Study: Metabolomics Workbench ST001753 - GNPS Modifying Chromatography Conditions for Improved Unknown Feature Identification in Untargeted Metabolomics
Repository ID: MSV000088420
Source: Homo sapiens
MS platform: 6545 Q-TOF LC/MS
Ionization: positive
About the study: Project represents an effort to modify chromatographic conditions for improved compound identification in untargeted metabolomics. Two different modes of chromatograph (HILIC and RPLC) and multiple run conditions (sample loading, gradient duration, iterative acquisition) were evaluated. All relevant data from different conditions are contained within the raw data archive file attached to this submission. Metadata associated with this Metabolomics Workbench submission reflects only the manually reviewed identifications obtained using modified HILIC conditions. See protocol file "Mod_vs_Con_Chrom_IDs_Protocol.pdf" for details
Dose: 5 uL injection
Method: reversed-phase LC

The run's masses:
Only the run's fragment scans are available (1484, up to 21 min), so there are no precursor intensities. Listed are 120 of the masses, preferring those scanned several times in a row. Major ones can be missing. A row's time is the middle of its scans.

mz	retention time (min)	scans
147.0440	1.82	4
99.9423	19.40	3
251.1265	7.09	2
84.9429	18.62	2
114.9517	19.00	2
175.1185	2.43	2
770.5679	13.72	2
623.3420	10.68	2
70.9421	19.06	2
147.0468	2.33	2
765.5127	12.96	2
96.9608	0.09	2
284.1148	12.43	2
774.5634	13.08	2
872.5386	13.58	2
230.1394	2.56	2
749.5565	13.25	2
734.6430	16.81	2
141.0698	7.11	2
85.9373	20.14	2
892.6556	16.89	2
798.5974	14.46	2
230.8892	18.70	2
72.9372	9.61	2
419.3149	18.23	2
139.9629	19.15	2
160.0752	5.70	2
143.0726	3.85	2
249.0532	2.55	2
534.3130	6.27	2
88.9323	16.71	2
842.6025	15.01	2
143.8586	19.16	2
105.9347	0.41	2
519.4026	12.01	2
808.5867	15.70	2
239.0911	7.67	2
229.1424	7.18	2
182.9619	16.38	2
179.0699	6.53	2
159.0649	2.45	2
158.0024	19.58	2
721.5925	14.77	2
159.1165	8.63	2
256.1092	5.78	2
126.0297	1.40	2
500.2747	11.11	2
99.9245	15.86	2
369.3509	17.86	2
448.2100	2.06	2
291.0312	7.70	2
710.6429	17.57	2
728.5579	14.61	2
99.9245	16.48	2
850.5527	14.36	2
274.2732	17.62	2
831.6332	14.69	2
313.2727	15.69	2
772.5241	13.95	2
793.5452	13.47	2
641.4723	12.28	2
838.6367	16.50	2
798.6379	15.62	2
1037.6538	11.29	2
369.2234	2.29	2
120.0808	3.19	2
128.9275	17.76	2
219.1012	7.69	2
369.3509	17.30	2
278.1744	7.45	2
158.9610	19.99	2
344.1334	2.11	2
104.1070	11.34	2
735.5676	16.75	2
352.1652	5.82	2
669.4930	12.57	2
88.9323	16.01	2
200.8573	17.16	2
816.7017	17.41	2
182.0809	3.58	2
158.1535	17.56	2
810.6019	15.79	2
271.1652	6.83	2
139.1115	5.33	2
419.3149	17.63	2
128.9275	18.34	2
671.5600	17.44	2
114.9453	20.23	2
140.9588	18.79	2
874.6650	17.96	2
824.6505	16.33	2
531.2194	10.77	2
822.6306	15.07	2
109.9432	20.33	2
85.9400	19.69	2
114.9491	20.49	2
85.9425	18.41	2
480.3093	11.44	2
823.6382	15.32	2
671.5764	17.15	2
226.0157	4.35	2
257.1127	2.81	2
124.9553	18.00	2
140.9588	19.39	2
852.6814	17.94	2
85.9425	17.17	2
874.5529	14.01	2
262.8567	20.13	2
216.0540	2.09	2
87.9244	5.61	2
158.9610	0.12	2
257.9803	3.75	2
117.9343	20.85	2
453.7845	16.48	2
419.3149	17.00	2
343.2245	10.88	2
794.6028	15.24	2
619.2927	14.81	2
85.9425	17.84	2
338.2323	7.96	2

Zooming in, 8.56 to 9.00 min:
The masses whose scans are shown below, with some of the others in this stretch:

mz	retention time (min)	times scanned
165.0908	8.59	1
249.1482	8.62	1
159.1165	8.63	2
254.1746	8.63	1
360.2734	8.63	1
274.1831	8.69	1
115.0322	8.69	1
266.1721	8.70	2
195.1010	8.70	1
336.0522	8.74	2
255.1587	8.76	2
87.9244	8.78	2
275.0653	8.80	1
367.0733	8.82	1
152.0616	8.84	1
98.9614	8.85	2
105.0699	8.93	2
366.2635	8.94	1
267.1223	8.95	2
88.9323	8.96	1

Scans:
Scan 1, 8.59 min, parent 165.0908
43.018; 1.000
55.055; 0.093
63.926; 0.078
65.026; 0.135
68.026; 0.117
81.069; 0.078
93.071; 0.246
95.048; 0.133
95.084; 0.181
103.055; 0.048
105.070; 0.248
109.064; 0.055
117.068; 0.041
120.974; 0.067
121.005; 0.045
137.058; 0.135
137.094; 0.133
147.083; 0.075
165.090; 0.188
Ion formula C10H13O2+; adduct and structure open.
Peaks: m/z 165.090 C10H13O2+ (precursor); m/z 109.064 C7H9O+ (C3H4O lost); m/z 105.070 C8H9+ (C2H4O2 lost); m/z 103.055 C8H7+ (C2H6O2 lost); m/z 95.048 C6H7O+ (C4H6O lost); m/z 81.069 C6H9+ (C4H4O2 lost); m/z 55.055 C4H7+ (C6H6O2 lost); m/z 43.018 C2H3O+ (C8H10O lost)

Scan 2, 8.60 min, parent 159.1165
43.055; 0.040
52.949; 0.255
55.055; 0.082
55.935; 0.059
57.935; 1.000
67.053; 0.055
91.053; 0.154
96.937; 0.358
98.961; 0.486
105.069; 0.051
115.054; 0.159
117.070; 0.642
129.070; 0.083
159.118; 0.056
Ion formula C12H15+; adduct and structure open. May be an in-source fragment. Much of the strong signal is not assigned to this ion.

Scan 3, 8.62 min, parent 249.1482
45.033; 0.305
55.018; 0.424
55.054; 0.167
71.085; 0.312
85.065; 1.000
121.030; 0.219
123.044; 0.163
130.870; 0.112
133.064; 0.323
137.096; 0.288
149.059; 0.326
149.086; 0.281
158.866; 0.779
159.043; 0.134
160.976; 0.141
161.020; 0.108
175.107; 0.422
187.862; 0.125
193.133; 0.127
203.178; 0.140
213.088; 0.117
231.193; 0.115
Ion C15H21O3+, likely [M+H]+ of C15H20O3; structure open.
Peaks: m/z 149.059 C9H9O2+ (C6H12O lost); m/z 137.096 C9H13O+ (C6H8O2 lost); m/z 133.064 C9H9O+ (C6H12O2 lost); m/z 123.044 C7H7O2+ (C8H14O lost); m/z 85.065 C5H9O+ (C10H12O2 lost); m/z 71.085 C5H11+ (C10H10O3 lost); m/z 55.054 C4H7+ (C11H14O3 lost); m/z 55.018 C3H3O+ (C12H18O2 lost); m/z 45.033 C2H5O+

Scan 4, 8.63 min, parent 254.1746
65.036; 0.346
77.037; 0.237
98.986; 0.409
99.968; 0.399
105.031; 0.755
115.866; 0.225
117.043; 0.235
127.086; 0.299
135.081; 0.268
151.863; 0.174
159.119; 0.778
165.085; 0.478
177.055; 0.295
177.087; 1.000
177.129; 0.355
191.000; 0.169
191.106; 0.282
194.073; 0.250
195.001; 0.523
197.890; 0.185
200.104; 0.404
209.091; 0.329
No formula scored well. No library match.

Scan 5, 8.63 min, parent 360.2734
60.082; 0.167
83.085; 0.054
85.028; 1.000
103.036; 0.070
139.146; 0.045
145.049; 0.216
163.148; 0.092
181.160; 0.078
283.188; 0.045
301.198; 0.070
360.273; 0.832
Lipid: CAR 12:0;O (C19H37NO5, [M+H]+). Only the carbons, unsaturation and extra oxygens of the chain are known.
Peaks: m/z 360.273 C19H38NO5+ (precursor); m/z 163.148 C12H19+; m/z 145.049 C6H9O4+; m/z 85.028 C4H5O2+; m/z 83.085 C6H11+

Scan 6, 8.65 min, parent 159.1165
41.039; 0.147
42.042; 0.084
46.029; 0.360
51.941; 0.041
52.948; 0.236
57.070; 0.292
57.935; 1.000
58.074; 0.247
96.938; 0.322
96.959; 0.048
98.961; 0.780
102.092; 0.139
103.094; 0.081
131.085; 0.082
Tentative composition C12H15+. The call may need more than this one scan. Much of the strong signal is not assigned to this ion.

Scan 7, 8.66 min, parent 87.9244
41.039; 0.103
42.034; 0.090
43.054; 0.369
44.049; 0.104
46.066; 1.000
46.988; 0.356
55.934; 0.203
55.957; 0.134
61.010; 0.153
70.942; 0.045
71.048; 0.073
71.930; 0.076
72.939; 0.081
No formula scored well. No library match.

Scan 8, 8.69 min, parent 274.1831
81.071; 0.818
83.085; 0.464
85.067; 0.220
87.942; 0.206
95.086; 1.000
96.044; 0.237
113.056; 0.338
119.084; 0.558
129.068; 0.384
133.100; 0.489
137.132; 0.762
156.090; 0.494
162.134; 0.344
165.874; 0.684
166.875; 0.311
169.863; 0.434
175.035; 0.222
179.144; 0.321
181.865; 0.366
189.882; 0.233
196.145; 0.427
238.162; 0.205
Ion C14H28NO2S+, likely [M+H]+ of C14H27NO2S; structure open. Much of the strong signal is not assigned to this ion.

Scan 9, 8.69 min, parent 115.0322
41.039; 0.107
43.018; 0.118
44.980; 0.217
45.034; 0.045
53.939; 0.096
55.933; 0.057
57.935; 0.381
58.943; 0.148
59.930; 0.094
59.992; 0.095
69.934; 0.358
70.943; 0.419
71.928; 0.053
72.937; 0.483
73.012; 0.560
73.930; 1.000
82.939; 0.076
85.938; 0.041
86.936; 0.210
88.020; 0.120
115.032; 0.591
Losses from the precursor: HCN to 88.020. By mass alone: 41.039 C3H5+. No formula scored well. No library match.

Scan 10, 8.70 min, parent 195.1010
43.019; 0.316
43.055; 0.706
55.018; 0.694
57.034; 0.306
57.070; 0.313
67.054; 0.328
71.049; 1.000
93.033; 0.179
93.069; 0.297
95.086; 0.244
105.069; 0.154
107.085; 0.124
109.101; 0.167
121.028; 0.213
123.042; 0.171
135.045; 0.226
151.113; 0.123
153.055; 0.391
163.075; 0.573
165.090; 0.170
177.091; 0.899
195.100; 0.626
Ion formula C11H15O3+; adduct and structure open.
Peaks: m/z 195.100 C11H15O3+ (precursor); m/z 177.091 C11H13O2+ (H2O lost); m/z 165.090 C10H13O2+ (CH2O lost); m/z 163.075 C10H11O2+ (CH4O lost); m/z 153.055 C8H9O3+ (C3H6 lost); m/z 121.028 C7H5O2+ (C4H10O lost); m/z 109.101 C8H13+ (C3H2O3 lost); m/z 107.085 C8H11+ (C3H4O3 lost); m/z 105.069 C8H9+ (C3H6O3 lost); m/z 95.086 C7H11+ (C4H4O3 lost); m/z 93.069 C7H9+ (C4H6O3 lost); m/z 93.033 C6H5O+ (C5H10O2 lost); m/z 71.049 C4H7O+ (C7H8O2 lost); m/z 67.054 C5H7+ (C6H8O3 lost); m/z 57.070 C4H9+ (C7H6O3 lost); m/z 57.034 C3H5O+ (C8H10O2 lost); m/z 55.018 C3H3O+ (C8H12O2 lost); m/z 43.055 C3H7+ (C8H8O3 lost); m/z 43.019 C2H3O+ (C9H12O2 lost)

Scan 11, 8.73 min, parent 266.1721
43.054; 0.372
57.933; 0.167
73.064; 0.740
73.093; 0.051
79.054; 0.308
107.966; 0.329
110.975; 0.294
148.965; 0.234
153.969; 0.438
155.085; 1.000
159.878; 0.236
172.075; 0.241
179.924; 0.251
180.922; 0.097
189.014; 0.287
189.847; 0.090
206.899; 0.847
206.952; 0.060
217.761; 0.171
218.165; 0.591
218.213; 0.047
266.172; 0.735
By mass alone: 43.054 C3H7+. No formula scored well. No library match.

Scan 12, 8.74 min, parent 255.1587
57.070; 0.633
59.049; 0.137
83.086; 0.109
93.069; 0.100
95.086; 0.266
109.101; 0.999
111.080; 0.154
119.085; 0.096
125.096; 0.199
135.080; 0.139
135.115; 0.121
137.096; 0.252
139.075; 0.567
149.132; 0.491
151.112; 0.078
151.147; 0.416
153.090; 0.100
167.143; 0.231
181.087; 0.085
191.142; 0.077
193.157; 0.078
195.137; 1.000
Ion formula C14H23O4+; adduct and structure open.
Peaks: m/z 195.137 C12H19O2+ (C2H4O2 lost); m/z 191.142 C13H19O+ (CH2O2 + H2O lost); m/z 167.143 C11H19O+ (C3H4O3 lost); m/z 153.090 C9H13O2+ (C5H10O2 lost); m/z 151.147 C11H19+ (C3H4O4 lost); m/z 151.112 C10H15O+ (C4H8O3 lost); m/z 149.132 C11H17+ (C3H6O4 lost); m/z 139.075 C8H11O2+ (C6H12O2 lost); m/z 137.096 C9H13O+ (C5H10O3 lost); m/z 135.080 C9H11O+ (C5H12O3 lost); m/z 125.096 C8H13O+ (C6H10O3 lost); m/z 119.085 C9H11+ (C5H12O4 lost); m/z 111.080 C7H11O+ (C7H12O3 lost); m/z 109.101 C8H13+ (C6H10O4 lost); m/z 95.086 C7H11+ (C7H12O4 lost); m/z 93.069 C7H9+ (C7H14O4 lost); m/z 83.086 C6H11+ (C8H12O4 lost); m/z 59.049 C3H7O+ (C11H16O3 lost); m/z 57.070 C4H9+ (C10H14O4 lost)

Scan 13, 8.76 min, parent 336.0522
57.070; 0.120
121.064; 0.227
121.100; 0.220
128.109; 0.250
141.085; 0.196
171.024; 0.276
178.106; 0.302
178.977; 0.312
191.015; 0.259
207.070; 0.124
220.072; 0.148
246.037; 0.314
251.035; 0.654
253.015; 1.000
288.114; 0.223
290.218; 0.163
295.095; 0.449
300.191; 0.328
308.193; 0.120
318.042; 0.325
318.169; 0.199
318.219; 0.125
Losses from the precursor: H2O to 318.042. By mass alone: 57.070 C4H9+. No formula scored well. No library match.

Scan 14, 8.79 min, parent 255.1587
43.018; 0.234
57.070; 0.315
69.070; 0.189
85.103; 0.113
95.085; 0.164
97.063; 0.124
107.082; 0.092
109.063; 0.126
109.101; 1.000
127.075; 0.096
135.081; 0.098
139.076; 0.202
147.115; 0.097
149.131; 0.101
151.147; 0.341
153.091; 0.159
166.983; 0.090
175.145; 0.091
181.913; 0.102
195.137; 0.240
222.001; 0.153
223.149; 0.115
Tentative composition C14H23O4+.
Peaks: m/z 195.137 C12H19O2+ (C2H4O2 lost); m/z 153.091 C9H13O2+ (C5H10O2 lost); m/z 151.147 C11H19+ (C3H4O4 lost); m/z 139.076 C8H11O2+ (C6H12O2 lost); m/z 135.081 C9H11O+ (C5H12O3 lost); m/z 127.075 C7H11O2+ (C7H12O2 lost); m/z 109.101 C8H13+ (C6H10O4 lost); m/z 95.085 C7H11+ (C7H12O4 lost); m/z 69.070 C5H9+ (C9H14O4 lost); m/z 57.070 C4H9+ (C10H14O4 lost); m/z 43.018 C2H3O+

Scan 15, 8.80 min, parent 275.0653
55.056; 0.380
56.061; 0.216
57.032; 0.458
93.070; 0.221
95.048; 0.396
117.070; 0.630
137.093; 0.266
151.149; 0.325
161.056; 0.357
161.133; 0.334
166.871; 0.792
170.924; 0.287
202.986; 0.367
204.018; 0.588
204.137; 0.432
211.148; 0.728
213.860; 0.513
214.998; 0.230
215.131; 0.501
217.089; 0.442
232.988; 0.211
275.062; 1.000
By mass alone: 117.070 C9H9+, 93.070 C7H9+. No formula scored well. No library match.

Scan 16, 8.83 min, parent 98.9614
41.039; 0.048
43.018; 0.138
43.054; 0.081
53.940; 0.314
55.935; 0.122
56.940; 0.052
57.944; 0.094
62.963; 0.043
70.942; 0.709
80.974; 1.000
Reads as inorganic or metal-containing ion.

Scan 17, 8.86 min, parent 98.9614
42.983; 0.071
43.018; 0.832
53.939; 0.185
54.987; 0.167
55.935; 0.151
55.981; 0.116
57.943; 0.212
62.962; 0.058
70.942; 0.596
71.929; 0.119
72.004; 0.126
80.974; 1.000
Reads as inorganic or metal-containing ion.

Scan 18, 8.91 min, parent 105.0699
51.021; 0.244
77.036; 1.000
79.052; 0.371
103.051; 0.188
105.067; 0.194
Ion formula C8H9+; adduct and structure open. This scan alone may not settle the call. Much of the strong signal is not assigned to this ion.

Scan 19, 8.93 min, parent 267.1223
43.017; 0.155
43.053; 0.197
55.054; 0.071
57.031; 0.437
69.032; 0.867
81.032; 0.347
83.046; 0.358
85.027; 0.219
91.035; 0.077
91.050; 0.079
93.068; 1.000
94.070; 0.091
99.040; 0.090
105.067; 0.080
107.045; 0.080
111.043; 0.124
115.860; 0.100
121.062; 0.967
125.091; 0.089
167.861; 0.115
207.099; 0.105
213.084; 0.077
Ion formula C14H19O5+; adduct and structure open. This scan alone may not settle the call. Much of the strong signal is not assigned to this ion.

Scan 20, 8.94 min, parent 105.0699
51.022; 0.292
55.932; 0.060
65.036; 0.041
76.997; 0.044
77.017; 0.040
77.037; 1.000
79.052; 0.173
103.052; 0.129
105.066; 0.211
Ion formula C8H9+; adduct and structure open. This scan alone may not settle the call. Much of the strong signal is not assigned to this ion.

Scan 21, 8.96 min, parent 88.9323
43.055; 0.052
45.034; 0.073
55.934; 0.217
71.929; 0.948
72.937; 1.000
Reads as inorganic or metal-containing ion.

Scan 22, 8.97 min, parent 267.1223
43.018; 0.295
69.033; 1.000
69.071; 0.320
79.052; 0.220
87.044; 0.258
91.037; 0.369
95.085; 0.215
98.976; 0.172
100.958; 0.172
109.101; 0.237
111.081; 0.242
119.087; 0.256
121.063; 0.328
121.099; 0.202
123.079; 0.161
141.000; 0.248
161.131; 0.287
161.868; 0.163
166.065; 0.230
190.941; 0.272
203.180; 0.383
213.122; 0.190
Ion formula C14H19O5+; adduct and structure open.

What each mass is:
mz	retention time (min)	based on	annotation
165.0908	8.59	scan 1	C10H13O2+
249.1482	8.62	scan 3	probably C15H20O3 [M+H]+
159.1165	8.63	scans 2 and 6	probably C12H15+ (the spectrum may be mixed)
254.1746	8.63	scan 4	unassigned
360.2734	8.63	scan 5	CAR 12:0;O, C19H37NO5 [M+H]+
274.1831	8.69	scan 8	probably C14H27NO2S [M+H]+ (the spectrum may be mixed)
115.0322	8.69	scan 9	unassigned
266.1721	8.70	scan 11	unassigned
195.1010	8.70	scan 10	C11H15O3+
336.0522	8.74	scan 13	unassigned
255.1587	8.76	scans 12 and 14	C14H23O4+
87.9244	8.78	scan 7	unassigned
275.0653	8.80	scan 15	unassigned
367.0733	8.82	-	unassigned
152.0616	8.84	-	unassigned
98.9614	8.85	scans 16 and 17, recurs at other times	probably an inorganic or metal-containing ion (perhaps background, or a peak's tail)
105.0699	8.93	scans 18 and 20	probably C8H9+ (the spectrum may be mixed)
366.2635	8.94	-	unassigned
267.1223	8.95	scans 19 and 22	probably C14H19O5+ (the spectrum may be mixed)
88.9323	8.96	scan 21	probably an inorganic or metal-containing ion